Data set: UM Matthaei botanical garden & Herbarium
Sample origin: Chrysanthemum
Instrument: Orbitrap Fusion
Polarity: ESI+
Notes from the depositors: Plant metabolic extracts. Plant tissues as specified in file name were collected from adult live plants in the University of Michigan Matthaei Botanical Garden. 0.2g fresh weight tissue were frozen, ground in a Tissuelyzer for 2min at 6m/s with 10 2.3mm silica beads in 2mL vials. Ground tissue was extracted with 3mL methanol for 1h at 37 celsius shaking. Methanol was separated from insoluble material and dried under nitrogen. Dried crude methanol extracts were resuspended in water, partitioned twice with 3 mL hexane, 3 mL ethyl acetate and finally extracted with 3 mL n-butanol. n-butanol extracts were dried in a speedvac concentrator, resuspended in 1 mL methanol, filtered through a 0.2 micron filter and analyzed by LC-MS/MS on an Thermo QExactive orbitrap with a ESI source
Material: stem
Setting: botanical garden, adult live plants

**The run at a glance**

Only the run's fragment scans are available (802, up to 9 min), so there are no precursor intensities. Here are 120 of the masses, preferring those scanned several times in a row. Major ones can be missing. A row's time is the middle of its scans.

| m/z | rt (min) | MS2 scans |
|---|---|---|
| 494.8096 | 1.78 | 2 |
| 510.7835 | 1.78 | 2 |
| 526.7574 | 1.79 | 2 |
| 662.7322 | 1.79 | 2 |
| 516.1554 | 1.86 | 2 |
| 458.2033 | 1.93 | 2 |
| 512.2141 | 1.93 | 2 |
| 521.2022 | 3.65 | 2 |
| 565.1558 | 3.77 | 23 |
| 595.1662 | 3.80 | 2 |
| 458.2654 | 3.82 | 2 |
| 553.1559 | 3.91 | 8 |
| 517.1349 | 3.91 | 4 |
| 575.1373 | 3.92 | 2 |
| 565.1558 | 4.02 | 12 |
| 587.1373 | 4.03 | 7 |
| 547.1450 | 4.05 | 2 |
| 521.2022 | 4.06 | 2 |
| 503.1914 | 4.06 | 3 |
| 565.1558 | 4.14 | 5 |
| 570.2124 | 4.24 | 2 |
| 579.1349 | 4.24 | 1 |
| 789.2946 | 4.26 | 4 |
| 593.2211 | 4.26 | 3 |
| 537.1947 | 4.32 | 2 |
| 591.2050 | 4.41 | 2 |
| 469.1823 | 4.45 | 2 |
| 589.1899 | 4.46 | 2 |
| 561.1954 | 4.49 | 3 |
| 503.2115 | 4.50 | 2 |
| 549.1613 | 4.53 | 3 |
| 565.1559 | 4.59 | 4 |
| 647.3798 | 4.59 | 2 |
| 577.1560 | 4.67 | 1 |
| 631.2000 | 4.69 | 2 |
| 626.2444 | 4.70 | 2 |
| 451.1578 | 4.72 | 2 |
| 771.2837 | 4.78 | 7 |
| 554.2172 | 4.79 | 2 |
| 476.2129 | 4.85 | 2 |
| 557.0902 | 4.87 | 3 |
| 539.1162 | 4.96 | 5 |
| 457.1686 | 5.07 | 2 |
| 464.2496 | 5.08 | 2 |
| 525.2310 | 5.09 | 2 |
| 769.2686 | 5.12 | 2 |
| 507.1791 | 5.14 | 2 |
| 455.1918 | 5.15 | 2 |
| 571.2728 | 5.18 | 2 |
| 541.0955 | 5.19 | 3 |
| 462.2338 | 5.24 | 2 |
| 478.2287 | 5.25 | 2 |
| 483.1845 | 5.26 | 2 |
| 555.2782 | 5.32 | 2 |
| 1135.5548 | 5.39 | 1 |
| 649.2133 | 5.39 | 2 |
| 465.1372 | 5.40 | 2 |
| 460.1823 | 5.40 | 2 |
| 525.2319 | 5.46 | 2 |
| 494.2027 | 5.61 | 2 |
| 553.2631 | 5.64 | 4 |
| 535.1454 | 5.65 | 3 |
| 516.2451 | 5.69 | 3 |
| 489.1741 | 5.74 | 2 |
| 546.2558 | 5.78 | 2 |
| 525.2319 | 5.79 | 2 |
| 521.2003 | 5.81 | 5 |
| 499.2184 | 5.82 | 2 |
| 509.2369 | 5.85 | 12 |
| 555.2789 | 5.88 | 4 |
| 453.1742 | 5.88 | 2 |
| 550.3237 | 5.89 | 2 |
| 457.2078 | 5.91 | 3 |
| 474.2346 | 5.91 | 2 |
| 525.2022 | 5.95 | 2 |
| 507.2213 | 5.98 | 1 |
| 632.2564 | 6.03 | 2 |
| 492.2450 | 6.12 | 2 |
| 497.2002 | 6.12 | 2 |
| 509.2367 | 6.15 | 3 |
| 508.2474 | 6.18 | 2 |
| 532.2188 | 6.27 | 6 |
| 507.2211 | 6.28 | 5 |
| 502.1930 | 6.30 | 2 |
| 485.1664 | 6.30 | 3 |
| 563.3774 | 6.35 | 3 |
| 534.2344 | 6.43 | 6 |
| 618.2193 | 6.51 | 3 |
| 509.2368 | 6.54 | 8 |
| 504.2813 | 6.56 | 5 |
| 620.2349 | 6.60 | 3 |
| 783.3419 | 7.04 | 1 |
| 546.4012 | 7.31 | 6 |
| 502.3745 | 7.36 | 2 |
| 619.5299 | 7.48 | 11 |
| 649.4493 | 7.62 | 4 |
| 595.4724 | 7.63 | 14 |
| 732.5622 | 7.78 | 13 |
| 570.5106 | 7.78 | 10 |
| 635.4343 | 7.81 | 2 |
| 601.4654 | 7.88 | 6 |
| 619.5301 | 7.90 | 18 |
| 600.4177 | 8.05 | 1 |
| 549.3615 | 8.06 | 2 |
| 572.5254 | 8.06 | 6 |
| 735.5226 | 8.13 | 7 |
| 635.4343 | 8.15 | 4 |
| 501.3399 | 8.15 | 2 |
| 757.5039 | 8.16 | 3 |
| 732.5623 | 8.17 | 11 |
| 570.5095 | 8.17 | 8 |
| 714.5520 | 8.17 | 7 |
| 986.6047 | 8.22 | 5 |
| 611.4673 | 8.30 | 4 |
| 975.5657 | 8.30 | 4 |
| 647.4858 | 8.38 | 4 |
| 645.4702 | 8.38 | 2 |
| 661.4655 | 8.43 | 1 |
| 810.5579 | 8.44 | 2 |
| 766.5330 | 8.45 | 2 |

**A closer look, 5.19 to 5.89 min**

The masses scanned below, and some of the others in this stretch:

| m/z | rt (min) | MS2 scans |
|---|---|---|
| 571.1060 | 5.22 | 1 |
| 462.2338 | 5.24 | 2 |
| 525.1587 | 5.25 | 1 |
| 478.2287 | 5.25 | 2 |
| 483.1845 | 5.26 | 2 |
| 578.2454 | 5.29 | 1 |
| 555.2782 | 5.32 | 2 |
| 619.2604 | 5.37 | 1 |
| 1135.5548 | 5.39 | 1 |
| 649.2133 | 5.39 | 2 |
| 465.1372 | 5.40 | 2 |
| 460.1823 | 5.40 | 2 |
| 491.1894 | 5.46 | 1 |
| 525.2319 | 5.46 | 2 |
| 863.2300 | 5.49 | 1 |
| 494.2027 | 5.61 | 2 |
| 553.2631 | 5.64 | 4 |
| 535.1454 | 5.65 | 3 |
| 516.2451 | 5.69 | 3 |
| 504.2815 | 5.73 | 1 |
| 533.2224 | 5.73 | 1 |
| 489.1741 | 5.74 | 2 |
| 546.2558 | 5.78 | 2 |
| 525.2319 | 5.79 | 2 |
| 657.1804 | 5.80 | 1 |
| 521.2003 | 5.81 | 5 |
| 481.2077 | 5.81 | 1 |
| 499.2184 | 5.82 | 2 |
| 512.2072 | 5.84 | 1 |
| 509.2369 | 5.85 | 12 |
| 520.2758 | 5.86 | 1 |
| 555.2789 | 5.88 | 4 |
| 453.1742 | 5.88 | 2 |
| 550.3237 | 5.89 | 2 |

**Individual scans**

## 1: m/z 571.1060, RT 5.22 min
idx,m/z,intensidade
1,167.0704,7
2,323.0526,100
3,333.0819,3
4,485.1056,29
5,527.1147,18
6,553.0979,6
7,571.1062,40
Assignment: Ion C25H24NaO14+, likely [M+Na]+ of C25H24O14; structure open.
Annotated peaks: 167.0704: C9H11O3+ | 323.0526: C16H12NaO6+ | 485.1056: C22H22NaO11+ | 527.1147: C24H24NaO12+ | 553.0979: C25H22NaO13+ | 571.1062: C25H24NaO14+ (precursor)

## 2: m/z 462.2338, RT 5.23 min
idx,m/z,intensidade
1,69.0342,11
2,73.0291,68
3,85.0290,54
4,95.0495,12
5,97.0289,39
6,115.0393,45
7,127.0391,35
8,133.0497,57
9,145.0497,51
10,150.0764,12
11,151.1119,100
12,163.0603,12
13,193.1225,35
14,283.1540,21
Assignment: Ion C21H36NO10+, likely [M+NH4]+ of C21H32O10; structure open.
Annotated peaks: 69.0342: C4H5O+ | 73.0291: C3H5O2+ | 85.0290: C4H5O2+ | 95.0495: C6H7O+ | 97.0289: C5H5O2+ | 115.0393: C5H7O3+ | 127.0391: C6H7O3+ | 133.0497: C5H9O4+ | 145.0497: C6H9O4+ | 150.0764: C5H12NO4+ | 151.1119: C10H15O+ | 163.0603: C6H11O5+ | 193.1225: C12H17O2+ | 283.1540: C15H23O5+
Structure candidates for C21H32O10 [M+NH4]+, most likely first: Cc1ccc(C(C)C)cc1OC1OC(COC2OCC(O)C(O)C2O)C(O)C(O)C1O (in silico), p=5% | Cc1ccc(C(C)C)c(OC2OC(COC3OCC(O)C(O)C3O)C(O)C(O)C2O)c1 (in silico), p=5% | other, p=90%

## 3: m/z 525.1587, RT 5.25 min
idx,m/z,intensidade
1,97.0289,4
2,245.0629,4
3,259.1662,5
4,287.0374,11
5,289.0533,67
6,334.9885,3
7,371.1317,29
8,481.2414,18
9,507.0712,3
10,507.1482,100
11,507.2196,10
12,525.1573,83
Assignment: Ion formula probably C22H30NaO13+.
Annotated peaks: 259.1662: C15H24NaO2+ | 287.0374: C9H12NaO9+ | 289.0533: C9H14NaO9+ | 371.1317: C15H24NaO9+ | 507.1482: C22H28NaO12+ | 525.1573: C22H30NaO13+ (precursor)

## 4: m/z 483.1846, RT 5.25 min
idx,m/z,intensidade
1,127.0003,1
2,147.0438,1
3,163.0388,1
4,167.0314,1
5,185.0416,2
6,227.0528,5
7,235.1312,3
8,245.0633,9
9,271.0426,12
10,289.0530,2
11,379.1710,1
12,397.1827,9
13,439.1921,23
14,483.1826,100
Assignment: Ion C21H32NaO11+, likely [M+Na]+ of C21H32O11; structure open.
Annotated peaks: 147.0438: C9H7O2+ | 163.0388: C9H7O3+ | 167.0314: C6H8NaO4+ | 185.0416: C6H10NaO5+ | 227.0528: C8H12NaO6+ | 235.1312: C12H20NaO3+ | 245.0633: C8H14NaO7+ | 271.0426: C9H12NaO8+ | 289.0530: C9H14NaO9+ | 397.1827: C18H30NaO8+ | 439.1921: C20H32NaO9+ | 483.1826: C21H32NaO11+ (precursor)

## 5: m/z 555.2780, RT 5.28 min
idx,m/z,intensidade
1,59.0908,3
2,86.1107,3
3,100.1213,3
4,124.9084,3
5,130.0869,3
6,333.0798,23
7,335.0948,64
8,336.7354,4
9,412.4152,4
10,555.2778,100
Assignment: Ion C26H44NaO11+, likely [M+Na]+ of C26H44O11; structure open.
Annotated peaks: 333.0798: C11H18NaO10+ | 335.0948: C11H20NaO10+ | 555.2778: C26H44NaO11+ (precursor)

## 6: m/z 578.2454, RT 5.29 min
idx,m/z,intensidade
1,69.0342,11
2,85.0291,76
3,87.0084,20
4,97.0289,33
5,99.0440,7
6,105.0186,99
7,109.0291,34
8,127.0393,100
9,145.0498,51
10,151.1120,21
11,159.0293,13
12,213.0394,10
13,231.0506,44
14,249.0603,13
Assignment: Ion C25H40NO14+, likely [M+NH4]+ of C25H36O14; structure open.
Annotated peaks: 69.0342: C4H5O+ | 85.0291: C4H5O2+ | 87.0084: C3H3O3+ | 97.0289: C5H5O2+ | 99.0440: C5H7O2+ | 105.0186: C3H5O4+ | 109.0291: C6H5O2+ | 127.0393: C6H7O3+ | 145.0498: C6H9O4+ | 151.1120: C10H15O+ | 159.0293: C6H7O5+ | 213.0394: C9H9O6+ | 231.0506: C9H11O7+ | 249.0603: C9H13O8+

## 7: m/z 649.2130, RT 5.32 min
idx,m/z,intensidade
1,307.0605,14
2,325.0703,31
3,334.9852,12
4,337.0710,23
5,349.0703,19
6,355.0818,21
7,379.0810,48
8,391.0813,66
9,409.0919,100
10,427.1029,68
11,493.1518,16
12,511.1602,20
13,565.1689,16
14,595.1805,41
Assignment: Ion C31H37O15+, likely [M+H]+ of C31H36O15; structure open.
Annotated peaks: 307.0605: C18H11O5+ | 325.0703: C18H13O6+ | 337.0710: C19H13O6+ | 349.0703: C20H13O6+ | 355.0818: C19H15O7+ | 379.0810: C21H15O7+ | 409.0919: C22H17O8+ | 427.1029: C22H19O9+ | 511.1602: C27H27O10+ | 565.1689: C30H29O11+ | 595.1805: C31H31O12+

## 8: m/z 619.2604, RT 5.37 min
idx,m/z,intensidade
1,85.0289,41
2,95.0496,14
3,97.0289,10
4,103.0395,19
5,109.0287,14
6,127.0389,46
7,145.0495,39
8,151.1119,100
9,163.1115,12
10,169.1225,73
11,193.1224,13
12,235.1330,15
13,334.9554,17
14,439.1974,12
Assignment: Ion formula C28H43O15+; adduct and structure open.
Annotated peaks: 85.0289: C4H5O2+ | 95.0496: C6H7O+ | 97.0289: C5H5O2+ | 103.0395: C4H7O3+ | 109.0287: C6H5O2+ | 127.0389: C6H7O3+ | 145.0495: C6H9O4+ | 151.1119: C10H15O+ | 163.1115: C11H15O+ | 169.1225: C10H17O2+ | 193.1224: C12H17O2+ | 235.1330: C14H19O3+ | 439.1974: C22H31O9+

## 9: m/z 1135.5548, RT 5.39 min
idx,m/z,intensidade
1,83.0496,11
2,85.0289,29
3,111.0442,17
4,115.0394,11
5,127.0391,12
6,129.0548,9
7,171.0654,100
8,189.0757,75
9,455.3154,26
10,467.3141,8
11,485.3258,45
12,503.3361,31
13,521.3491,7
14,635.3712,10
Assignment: [M+H]+ of C54H86O25; a weak lead is CC(=O)OC1C(O)C(OC2C(OC(=O)C34CCC(C)(C)CC3C3=CCC5C6(C)CC(O)C(OC7OC(CO)C(O)C(O)C7O)C(CO)(CO)C6CCC5(C)C3(C)CC4O)OCC(O)C2O)OC(C)C1OC1OCC(O)C(O)C1O or something close to it.
Annotated peaks: 83.0496: C5H7O+ | 85.0289: C4H5O2+ | 111.0442: C6H7O2+ | 115.0394: C5H7O3+ | 127.0391: C6H7O3+ | 129.0548: C6H9O3+ | 171.0654: C8H11O4+ | 189.0757: C8H13O5+ | 455.3154: C29H43O4+ | 467.3141: C30H43O4+ | 485.3258: C30H45O5+ | 503.3361: C30H47O6+

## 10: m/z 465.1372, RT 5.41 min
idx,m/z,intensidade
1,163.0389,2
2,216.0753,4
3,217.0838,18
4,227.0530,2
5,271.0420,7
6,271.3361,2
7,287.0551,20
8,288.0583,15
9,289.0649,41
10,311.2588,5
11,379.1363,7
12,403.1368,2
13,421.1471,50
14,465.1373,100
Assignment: Ion C20H26NaO11+, likely [M+Na]+ of C20H26O11; structure open. A better scan would help confirm this.
Annotated peaks: 163.0389: C9H7O3+ | 217.0838: C11H14NaO3+ | 227.0530: C8H12NaO6+ | 271.0420: C9H12NaO8+ | 379.1363: C17H24NaO8+ | 403.1368: C19H24NaO8+ | 421.1471: C19H26NaO9+ | 465.1373: C20H26NaO11+ (precursor)
Structure candidates for C20H26O11 [M+Na]+, most likely first: CC=Cc1cc(OC)c(OC2OC(COC(=O)CC(=O)O)C(O)C(O)C2O)c(OC)c1 (in silico), p=16% | other, p=84%

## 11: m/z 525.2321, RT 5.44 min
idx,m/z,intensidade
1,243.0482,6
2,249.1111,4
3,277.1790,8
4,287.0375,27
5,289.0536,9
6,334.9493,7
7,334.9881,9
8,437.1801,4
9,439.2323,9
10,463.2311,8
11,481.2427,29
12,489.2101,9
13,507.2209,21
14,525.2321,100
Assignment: Ion C24H38NaO11+, likely [M+Na]+ of C24H38O11; structure open.
Annotated peaks: 243.0482: C8H12NaO7+ | 249.1111: C12H18NaO4+ | 287.0375: C9H12NaO9+ | 289.0536: C9H14NaO9+ | 463.2311: C23H36NaO8+ | 481.2427: C23H38NaO9+ | 507.2209: C24H36NaO10+ | 525.2321: C24H38NaO11+ (precursor)

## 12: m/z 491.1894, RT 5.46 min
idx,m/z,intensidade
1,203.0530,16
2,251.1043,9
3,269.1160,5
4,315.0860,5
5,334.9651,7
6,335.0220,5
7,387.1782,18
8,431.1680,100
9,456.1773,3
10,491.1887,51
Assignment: Ion formula C23H32NaO10+; adduct and structure open.
Annotated peaks: 203.0530: C6H12NaO6+ | 251.1043: C15H16NaO2+ | 269.1160: C15H18NaO3+ | 387.1782: C20H28NaO6+ | 431.1680: C21H28NaO8+ | 491.1887: C23H32NaO10+ (precursor)

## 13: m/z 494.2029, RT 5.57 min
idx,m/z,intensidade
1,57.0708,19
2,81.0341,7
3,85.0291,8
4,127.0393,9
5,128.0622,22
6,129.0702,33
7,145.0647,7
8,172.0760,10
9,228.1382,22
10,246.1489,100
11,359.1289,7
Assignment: Candidate ion formulas, none certain: C24H32NO10+, score 0.79. Top candidate: [M+NH4]+ of C24H28O10. Under C24H32NO10+: assigned ions: 359.1289 C23H19O4+, 246.1489 C15H20NO2+, 228.1382 C15H18NO+, 172.0760 C11H10NO+, 145.0647 C10H9O+, 129.0702 C10H9+, 127.0393 C6H7O3+, 85.0291 C4H5O2+, 81.0341 C5H5O+, 57.0708 C4H9+. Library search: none.

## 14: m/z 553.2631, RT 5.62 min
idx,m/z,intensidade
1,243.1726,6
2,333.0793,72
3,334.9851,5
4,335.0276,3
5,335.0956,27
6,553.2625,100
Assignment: Ion C26H42NaO11+, likely [M+Na]+ of C26H42O11; structure open.
Annotated peaks: 243.1726: C15H24NaO+ | 333.0793: C11H18NaO10+ | 335.0956: C11H20NaO10+ | 553.2625: C26H42NaO11+ (precursor)

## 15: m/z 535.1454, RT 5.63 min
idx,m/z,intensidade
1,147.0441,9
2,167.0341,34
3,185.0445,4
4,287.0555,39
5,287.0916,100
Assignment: Ion formula probably C25H27O13+. A better scan would help confirm this.
Annotated peaks: 147.0441: C9H7O2+ | 167.0341: C8H7O4+ | 185.0445: C8H9O5+ | 287.0555: C15H11O6+ | 287.0916: C16H15O5+

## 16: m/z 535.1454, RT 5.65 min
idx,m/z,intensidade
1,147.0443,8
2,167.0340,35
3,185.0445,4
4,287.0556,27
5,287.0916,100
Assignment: [M+H]+ of C25H26O13; a weak lead is Parthenosin, CCCCOC(=O)C1OC(Oc2c(-c3ccc(O)c(O)c3)oc3cc(O)cc(O)c3c2=O)C(O)C(O)C1O or something close to it. A better scan would help confirm this.
Annotated peaks: 147.0443: C9H7O2+ | 167.0340: C8H7O4+ | 185.0445: C8H9O5+ | 287.0556: C15H11O6+ | 287.0916: C16H15O5+

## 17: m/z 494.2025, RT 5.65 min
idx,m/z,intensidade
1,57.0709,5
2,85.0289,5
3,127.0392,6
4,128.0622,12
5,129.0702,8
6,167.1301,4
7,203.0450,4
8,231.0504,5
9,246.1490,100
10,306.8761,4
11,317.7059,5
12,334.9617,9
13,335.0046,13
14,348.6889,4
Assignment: Ion formula probably C24H32NO10+. Another ion of the same compound would help confirm this.
Annotated peaks: 57.0709: C4H9+ | 85.0289: C4H5O2+ | 127.0392: C6H7O3+ | 128.0622: C10H8+• | 129.0702: C10H9+ | 231.0504: C9H11O7+ | 246.1490: C15H20NO2+

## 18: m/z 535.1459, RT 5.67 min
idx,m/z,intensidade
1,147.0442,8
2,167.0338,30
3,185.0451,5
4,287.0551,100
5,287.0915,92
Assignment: [M+H]+ of C25H26O13; a weak lead is Parthenosin, CCCCOC(=O)C1OC(Oc2c(-c3ccc(O)c(O)c3)oc3cc(O)cc(O)c3c2=O)C(O)C(O)C1O or something close to it. A better scan would help confirm this.
Annotated peaks: 147.0442: C9H7O2+ | 167.0338: C8H7O4+ | 185.0451: C8H9O5+ | 287.0551: C15H11O6+ | 287.0915: C16H15O5+

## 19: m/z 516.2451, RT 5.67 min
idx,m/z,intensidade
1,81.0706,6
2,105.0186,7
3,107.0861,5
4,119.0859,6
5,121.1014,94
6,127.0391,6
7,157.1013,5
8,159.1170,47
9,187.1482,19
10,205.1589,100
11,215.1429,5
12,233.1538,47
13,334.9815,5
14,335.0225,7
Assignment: Ion C24H38NO11+, likely [M+NH4]+ of C24H34O11; structure open. Likely class: Prenol lipids.
Annotated peaks: 81.0706: C6H9+ | 105.0186: C3H5O4+ | 107.0861: C8H11+ | 119.0859: C9H11+ | 121.1014: C9H13+ | 127.0391: C6H7O3+ | 157.1013: C12H13+ | 159.1170: C12H15+ | 187.1482: C14H19+ | 205.1589: C14H21O+ | 215.1429: C15H19O+ | 233.1538: C15H21O2+

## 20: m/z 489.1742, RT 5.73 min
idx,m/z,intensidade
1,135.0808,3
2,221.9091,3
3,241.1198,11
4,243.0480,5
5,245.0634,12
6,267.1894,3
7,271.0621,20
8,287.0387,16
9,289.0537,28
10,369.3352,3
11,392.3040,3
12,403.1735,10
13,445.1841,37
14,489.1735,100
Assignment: Ion C23H30NaO10+, likely [M+Na]+ of C23H30O10; structure open.
Annotated peaks: 135.0808: C9H11O+ | 241.1198: C14H18NaO2+ | 243.0480: C8H12NaO7+ | 245.0634: C8H14NaO7+ | 289.0537: C9H14NaO9+ | 403.1735: C20H28NaO7+ | 445.1841: C22H30NaO8+ | 489.1735: C23H30NaO10+ (precursor)

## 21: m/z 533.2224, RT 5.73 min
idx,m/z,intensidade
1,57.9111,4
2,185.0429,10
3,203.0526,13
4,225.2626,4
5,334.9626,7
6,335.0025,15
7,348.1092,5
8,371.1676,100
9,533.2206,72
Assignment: Ion C22H38NaO13+, likely [M+Na]+ of C22H38O13; structure open.
Annotated peaks: 185.0429: C6H10NaO5+ | 203.0526: C6H12NaO6+ | 371.1676: C16H28NaO8+ | 533.2206: C22H38NaO13+ (precursor)
Structure candidates for C22H38O13 [M+Na]+, most likely first: CC(C)CC(=O)OC1C(CO)OC(OC2(CO)OC(CO)C(O)C2O)C(OC(=O)CC(C)C)C1O, p=7% | CCC(C)C(=O)OC1C(O)C(OC2(CO)OC(CO)C(O)C2O)OC(CO)C1OC(=O)CC(C)C, p=6% | CC(C)CC(=O)OC1C(CO)OC(OC2(CO)OC(CO)C(O)C2O)C(O)C1OC(=O)CC(C)C, p=6% | CCC(C)C(=O)OC1C(CO)OC(OC2(CO)OC(CO)C(O)C2O)C(OC(=O)C(C)CC)C1O, p=5% | other, p=76%

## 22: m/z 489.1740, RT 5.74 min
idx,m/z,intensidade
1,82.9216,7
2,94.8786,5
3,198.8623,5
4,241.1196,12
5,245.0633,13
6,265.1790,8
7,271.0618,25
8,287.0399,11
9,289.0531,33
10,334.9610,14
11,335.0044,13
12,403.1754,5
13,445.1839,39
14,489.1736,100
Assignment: Ion C23H30NaO10+, likely [M+Na]+ of C23H30O10; structure open. A better scan would help confirm this.
Annotated peaks: 241.1196: C14H18NaO2+ | 245.0633: C8H14NaO7+ | 271.0618: C15H11O5+ | 287.0399: C11H11O9+ | 289.0531: C9H14NaO9+ | 403.1754: C22H27O7+ | 445.1839: C22H30NaO8+ | 489.1736: C23H30NaO10+ (precursor)

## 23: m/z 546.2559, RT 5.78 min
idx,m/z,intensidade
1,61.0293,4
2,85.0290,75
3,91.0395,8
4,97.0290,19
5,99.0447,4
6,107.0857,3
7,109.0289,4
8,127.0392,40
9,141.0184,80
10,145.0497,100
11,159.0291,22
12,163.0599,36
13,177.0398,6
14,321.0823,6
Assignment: Ion formula probably C25H40NO12+. Another ion of the same compound would help confirm this.
Annotated peaks: 61.0293: C2H5O2+ | 85.0290: C4H5O2+ | 91.0395: C3H7O3+ | 97.0290: C5H5O2+ | 99.0447: C5H7O2+ | 127.0392: C6H7O3+ | 141.0184: C6H5O4+ | 145.0497: C6H9O4+ | 159.0291: C6H7O5+ | 163.0599: C6H11O5+ | 177.0398: C6H9O6+ | 321.0823: C12H17O10+

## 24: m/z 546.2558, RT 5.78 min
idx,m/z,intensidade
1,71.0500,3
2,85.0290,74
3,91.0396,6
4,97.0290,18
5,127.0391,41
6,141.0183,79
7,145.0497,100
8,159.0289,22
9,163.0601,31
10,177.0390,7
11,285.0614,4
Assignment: Ion formula probably C25H40NO12+. Another ion of the same compound would help confirm this.
Annotated peaks: 85.0290: C4H5O2+ | 91.0396: C3H7O3+ | 97.0290: C5H5O2+ | 127.0391: C6H7O3+ | 141.0183: C6H5O4+ | 145.0497: C6H9O4+ | 159.0289: C6H7O5+ | 163.0601: C6H11O5+ | 177.0390: C6H9O6+

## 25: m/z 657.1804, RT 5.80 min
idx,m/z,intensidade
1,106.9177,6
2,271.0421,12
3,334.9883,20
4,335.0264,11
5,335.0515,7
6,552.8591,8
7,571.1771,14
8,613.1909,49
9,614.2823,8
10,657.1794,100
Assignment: Ion formula probably C30H34NaO15+.
Annotated peaks: 271.0421: C9H12NaO8+ | 334.9883: C10H7O13+ | 335.0264: C11H11O12+ | 335.0515: C17H12NaO6+ | 571.1771: C27H32NaO12+ | 613.1909: C29H34NaO13+ | 657.1794: C30H34NaO15+ (precursor)

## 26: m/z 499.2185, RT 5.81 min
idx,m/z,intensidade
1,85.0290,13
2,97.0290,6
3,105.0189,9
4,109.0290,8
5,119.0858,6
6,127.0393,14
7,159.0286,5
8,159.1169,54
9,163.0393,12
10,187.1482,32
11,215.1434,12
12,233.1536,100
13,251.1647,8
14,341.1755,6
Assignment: Ion C24H35O11+, likely [M+H]+ of C24H34O11; structure open.
Annotated peaks: 85.0290: C4H5O2+ | 97.0290: C5H5O2+ | 105.0189: C3H5O4+ | 109.0290: C6H5O2+ | 119.0858: C9H11+ | 127.0393: C6H7O3+ | 159.0286: C6H7O5+ | 159.1169: C12H15+ | 163.0393: C9H7O3+ | 187.1482: C14H19+ | 215.1434: C15H19O+ | 233.1536: C15H21O2+ | 251.1647: C15H23O3+ | 341.1755: C21H25O4+

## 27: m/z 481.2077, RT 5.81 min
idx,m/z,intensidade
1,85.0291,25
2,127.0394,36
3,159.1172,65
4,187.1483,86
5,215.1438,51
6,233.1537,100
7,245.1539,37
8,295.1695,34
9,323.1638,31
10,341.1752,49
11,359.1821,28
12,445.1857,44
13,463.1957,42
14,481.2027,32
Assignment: Ion formula C24H33O10+; adduct and structure open.
Annotated peaks: 85.0291: C4H5O2+ | 127.0394: C6H7O3+ | 159.1172: C12H15+ | 187.1483: C14H19+ | 215.1438: C15H19O+ | 233.1537: C15H21O2+ | 245.1539: C16H21O2+ | 295.1695: C20H23O2+ | 323.1638: C21H23O3+ | 341.1752: C21H25O4+ | 445.1857: C24H29O8+ | 463.1957: C24H31O9+ | 481.2027: C24H33O10+ (precursor)

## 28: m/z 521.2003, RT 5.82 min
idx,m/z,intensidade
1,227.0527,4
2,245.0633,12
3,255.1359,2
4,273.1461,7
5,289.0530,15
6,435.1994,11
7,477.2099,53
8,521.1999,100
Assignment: Elutes with scan 26, and the two masses fit one molecule, C24H34O11, as [M+H]+ there and [M+Na]+ here. So this ion is probably C24H34NaO11+.
Annotated peaks: 227.0527: C8H12NaO6+ | 245.0633: C8H14NaO7+ | 273.1461: C15H22NaO3+ | 289.0530: C9H14NaO9+ | 435.1994: C21H32NaO8+ | 477.2099: C23H34NaO9+ | 521.1999: C24H34NaO11+ (precursor)

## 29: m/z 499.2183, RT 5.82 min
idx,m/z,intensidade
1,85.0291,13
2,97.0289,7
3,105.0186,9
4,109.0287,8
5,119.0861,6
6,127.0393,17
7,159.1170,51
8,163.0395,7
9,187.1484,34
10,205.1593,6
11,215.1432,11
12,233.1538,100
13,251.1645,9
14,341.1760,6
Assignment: Ion C24H35O11+, likely [M+H]+ of C24H34O11; structure open.
Annotated peaks: 85.0291: C4H5O2+ | 97.0289: C5H5O2+ | 105.0186: C3H5O4+ | 109.0287: C6H5O2+ | 119.0861: C9H11+ | 127.0393: C6H7O3+ | 159.1170: C12H15+ | 163.0395: C9H7O3+ | 187.1484: C14H19+ | 205.1593: C14H21O+ | 215.1432: C15H19O+ | 233.1538: C15H21O2+ | 251.1645: C15H23O3+ | 341.1760: C21H25O4+

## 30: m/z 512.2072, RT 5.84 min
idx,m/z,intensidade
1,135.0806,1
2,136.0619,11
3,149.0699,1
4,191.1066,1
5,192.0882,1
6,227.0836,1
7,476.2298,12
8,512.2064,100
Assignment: Neutral losses: HCl to 476.2298. Fragments with one fitting formula: 136.0619 C5H6N5+. Often a marker: 136.0619 (protonated adenine); isomers are possible. No confident formula. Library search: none.

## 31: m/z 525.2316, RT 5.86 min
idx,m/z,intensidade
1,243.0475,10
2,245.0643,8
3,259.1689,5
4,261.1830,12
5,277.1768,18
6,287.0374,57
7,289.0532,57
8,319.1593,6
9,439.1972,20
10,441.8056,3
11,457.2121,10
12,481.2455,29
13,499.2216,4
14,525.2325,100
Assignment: Ion formula probably C24H38NaO11+. Another ion of the same compound would help confirm this.
Annotated peaks: 243.0475: C8H12NaO7+ | 245.0643: C8H14NaO7+ | 259.1689: C17H23O2+ | 261.1830: C15H26NaO2+ | 277.1768: C15H26NaO3+ | 287.0374: C9H12NaO9+ | 289.0532: C9H14NaO9+ | 439.1972: C22H31O9+ | 525.2325: C24H38NaO11+ (precursor)

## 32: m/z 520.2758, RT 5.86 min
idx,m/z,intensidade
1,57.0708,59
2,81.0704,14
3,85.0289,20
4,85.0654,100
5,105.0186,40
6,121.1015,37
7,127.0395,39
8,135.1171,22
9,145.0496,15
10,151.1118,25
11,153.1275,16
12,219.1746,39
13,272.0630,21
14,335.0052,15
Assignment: Ion formula probably C24H42NO11+.
Annotated peaks: 57.0708: C4H9+ | 81.0704: C6H9+ | 85.0289: C4H5O2+ | 85.0654: C5H9O+ | 105.0186: C3H5O4+ | 121.1015: C9H13+ | 127.0395: C6H7O3+ | 135.1171: C10H15+ | 145.0496: C6H9O4+ | 151.1118: C10H15O+ | 153.1275: C10H17O+ | 219.1746: C15H23O+

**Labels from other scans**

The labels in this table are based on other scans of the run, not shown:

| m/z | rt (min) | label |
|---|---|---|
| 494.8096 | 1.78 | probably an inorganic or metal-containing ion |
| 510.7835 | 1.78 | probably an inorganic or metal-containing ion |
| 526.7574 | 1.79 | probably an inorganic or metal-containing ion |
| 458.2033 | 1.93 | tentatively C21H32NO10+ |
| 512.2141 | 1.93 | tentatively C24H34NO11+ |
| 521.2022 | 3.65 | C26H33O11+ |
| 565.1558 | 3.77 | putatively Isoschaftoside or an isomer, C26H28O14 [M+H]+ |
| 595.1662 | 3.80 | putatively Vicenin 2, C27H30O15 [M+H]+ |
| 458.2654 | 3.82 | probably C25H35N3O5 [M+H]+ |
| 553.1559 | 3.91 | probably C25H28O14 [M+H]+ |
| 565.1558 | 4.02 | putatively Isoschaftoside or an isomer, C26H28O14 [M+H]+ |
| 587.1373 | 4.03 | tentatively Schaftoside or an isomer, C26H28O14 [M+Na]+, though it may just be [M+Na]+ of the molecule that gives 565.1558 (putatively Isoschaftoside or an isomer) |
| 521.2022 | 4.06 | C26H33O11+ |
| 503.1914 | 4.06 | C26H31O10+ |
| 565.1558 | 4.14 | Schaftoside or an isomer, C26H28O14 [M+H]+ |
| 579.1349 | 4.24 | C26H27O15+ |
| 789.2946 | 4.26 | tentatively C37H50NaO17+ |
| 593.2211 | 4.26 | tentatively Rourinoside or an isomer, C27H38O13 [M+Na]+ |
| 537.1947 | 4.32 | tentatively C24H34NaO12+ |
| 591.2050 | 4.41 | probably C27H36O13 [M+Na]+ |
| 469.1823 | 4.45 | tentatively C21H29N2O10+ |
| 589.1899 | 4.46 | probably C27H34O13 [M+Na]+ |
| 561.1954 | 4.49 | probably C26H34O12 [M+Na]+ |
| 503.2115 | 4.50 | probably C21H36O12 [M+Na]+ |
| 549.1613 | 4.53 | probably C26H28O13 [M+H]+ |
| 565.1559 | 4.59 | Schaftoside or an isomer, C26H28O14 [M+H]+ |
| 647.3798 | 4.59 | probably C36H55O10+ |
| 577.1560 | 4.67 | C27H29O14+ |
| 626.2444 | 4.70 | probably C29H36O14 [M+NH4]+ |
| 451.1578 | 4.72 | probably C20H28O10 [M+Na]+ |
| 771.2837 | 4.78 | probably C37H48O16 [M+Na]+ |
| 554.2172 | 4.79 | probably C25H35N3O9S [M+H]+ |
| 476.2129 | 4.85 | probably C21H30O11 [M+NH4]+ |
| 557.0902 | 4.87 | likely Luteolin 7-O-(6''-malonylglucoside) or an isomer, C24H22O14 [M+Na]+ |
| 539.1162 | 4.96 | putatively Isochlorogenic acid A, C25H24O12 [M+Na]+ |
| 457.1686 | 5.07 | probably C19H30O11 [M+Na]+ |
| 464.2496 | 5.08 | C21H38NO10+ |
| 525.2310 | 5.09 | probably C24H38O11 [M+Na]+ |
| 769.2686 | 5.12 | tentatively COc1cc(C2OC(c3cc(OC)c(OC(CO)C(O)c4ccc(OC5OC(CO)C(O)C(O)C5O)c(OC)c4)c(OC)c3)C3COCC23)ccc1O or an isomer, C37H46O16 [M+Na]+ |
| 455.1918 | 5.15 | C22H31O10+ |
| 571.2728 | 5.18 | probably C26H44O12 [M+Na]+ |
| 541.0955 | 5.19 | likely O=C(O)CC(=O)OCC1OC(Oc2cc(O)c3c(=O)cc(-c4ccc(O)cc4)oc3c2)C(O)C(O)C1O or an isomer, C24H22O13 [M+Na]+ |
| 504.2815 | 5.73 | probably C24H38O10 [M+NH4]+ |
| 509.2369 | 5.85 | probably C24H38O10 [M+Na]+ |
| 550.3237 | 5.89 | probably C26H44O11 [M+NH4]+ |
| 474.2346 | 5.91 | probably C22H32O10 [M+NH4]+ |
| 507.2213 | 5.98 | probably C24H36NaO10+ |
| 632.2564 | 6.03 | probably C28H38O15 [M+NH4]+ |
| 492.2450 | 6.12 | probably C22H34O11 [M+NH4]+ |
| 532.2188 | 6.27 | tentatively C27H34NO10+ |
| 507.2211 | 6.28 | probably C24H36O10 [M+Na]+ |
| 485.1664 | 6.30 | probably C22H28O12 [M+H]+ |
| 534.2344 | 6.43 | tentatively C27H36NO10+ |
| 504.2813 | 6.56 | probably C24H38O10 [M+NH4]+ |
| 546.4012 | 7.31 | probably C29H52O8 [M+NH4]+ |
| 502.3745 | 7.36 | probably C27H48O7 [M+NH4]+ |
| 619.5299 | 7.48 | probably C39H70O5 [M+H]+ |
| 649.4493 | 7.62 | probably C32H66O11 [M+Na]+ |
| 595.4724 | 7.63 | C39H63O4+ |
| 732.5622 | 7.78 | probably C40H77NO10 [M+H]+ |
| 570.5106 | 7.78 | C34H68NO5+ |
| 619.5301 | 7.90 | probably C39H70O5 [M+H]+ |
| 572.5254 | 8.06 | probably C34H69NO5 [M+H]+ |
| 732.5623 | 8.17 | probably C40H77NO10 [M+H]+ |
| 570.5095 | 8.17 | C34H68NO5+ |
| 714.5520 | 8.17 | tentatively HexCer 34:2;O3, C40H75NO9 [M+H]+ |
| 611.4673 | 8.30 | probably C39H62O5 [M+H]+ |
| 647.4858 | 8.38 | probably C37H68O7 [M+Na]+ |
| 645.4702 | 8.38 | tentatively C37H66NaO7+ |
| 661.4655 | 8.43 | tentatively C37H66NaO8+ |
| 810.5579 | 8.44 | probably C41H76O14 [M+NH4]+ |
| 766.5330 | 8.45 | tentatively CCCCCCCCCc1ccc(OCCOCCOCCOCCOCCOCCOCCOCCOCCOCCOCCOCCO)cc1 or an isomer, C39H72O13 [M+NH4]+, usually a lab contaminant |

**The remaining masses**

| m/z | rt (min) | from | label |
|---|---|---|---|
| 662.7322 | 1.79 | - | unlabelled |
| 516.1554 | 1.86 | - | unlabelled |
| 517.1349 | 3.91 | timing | probably [M+H-2H2O]+ of the molecule that gives 553.1559 (C25H28O14) |
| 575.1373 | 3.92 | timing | probably [M+Na]+ of the molecule that gives 553.1559 (C25H28O14) |
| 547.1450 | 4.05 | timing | probably [M+H-H2O]+ of the molecule that gives 565.1558 (putatively Isoschaftoside or an isomer) |
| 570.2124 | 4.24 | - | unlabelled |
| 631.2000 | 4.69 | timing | probably [M+Na]+ of the molecule that gives 626.2444 (C29H36O14) |
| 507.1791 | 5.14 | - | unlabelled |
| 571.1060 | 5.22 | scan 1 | probably C25H24O14 [M+Na]+ |
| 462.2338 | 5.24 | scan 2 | probably C21H32O10 [M+NH4]+ |
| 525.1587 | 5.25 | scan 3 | tentatively C22H30NaO13+ |
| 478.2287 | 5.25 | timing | probably [M+NH4]+ of the molecule that gives 483.1845 (C21H32O11) |
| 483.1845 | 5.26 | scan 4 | probably C21H32O11 [M+Na]+ |
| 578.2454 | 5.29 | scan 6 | probably C25H36O14 [M+NH4]+ |
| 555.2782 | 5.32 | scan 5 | probably C26H44O11 [M+Na]+ |
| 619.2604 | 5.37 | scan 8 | C28H43O15+ |
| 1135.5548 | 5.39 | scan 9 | tentatively CC(=O)OC1C(O)C(OC2C(OC(=O)C34CCC(C)(C)CC3C3=CCC5C6(C)CC(O)C(OC7OC(CO)C(O)C(O)C7O)C(CO)(CO)C6CCC5(C)C3(C)CC4O)OCC(O)C2O)OC(C)C1OC1OCC(O)C(O)C1O or an isomer, C54H86O25 [M+H]+ |
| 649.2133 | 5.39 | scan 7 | probably C31H36O15 [M+H]+ |
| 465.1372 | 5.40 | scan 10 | probably C20H26O11 [M+Na]+ |
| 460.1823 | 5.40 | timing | probably [M+NH4]+ of the molecule that gives 465.1372 (C20H26O11) |
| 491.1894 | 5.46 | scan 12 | C23H32NaO10+ |
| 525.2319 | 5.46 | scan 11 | probably C24H38O11 [M+Na]+ |
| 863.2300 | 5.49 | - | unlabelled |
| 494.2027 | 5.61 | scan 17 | tentatively C24H32NO10+ |
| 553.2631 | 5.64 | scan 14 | probably C26H42O11 [M+Na]+ |
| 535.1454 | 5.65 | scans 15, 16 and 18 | tentatively Parthenosin or an isomer, C25H26O13 [M+H]+ |
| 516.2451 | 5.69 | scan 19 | probably C24H34O11 [M+NH4]+ |
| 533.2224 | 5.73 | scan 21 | probably C22H38O13 [M+Na]+ |
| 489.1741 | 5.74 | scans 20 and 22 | probably C23H30O10 [M+Na]+ |
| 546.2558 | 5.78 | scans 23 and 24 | tentatively C25H40NO12+ |
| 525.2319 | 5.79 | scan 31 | tentatively C24H38NaO11+ |
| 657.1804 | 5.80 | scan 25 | tentatively C30H34NaO15+ |
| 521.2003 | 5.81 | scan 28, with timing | probably [M+Na]+ of the molecule that gives 499.2184 (C24H34O11) |
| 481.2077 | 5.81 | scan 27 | C24H33O10+ |
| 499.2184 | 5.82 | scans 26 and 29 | probably C24H34O11 [M+H]+ |
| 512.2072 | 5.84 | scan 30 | unlabelled |
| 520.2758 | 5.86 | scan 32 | tentatively C24H42NO11+ |
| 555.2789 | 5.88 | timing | probably [M+Na]+ of the molecule that gives 550.3237 (C26H44O11) |
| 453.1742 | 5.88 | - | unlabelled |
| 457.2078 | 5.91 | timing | probably [M+H]+ of the molecule that gives 474.2346 (C22H32O10) |
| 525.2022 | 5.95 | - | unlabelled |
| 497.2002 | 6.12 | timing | probably [M+Na]+ of the molecule that gives 492.2450 (C22H34O11) |
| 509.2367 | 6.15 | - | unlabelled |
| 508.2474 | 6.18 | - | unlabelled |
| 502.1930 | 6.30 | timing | probably [M+NH4]+ of the molecule that gives 485.1664 (C22H28O12) |
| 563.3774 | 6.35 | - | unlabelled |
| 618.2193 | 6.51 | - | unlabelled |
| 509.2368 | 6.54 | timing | probably [M+Na]+ of the molecule that gives 504.2813 (C24H38O10) |
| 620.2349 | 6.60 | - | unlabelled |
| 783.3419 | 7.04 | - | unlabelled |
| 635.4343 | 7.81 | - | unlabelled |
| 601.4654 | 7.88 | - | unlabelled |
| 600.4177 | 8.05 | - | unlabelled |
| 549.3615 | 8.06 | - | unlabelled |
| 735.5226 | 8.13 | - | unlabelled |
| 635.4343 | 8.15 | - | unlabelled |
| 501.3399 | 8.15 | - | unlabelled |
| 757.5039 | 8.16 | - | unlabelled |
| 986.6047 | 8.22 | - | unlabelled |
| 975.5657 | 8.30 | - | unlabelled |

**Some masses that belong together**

- At 3.91 min, 3 masses probably come from one molecule, C25H28O14: 553.1559 [M+H]+, 575.1373 [M+Na]+ and 517.1349 [M+H-2H2O]+.
- At 4.02 min, 2 masses probably come from one molecule, putatively Isoschaftoside or an isomer (C26H28O14): 565.1558 [M+H]+ and 547.1450 [M+H-H2O]+.
- At 4.70 min, 2 masses probably come from one molecule, C29H36O14: 626.2444 [M+NH4]+ and 631.2000 [M+Na]+.
- At 5.26 min, 2 masses probably come from one molecule, C21H32O11: 483.1845 [M+Na]+ and 478.2287 [M+NH4]+.
- At 5.40 min, 2 masses probably come from one molecule, C20H26O11: 465.1372 [M+Na]+ and 460.1823 [M+NH4]+.
- At 5.82 min, 2 masses probably come from one molecule, C24H34O11: 499.2184 [M+H]+ and 521.2003 [M+Na]+.
- At 5.89 min, 2 masses probably come from one molecule, C26H44O11: 550.3237 [M+NH4]+ and 555.2789 [M+Na]+.
- At 5.91 min, 2 masses probably come from one molecule, C22H32O10: 474.2346 [M+NH4]+ and 457.2078 [M+H]+.
- At 6.12 min, 2 masses probably come from one molecule, C22H34O11: 492.2450 [M+NH4]+ and 497.2002 [M+Na]+.
- At 6.30 min, 2 masses probably come from one molecule, C22H28O12: 485.1664 [M+H]+ and 502.1930 [M+NH4]+.
- At 6.56 min, 2 masses probably come from one molecule, C24H38O10: 504.2813 [M+NH4]+ and 509.2368 [M+Na]+.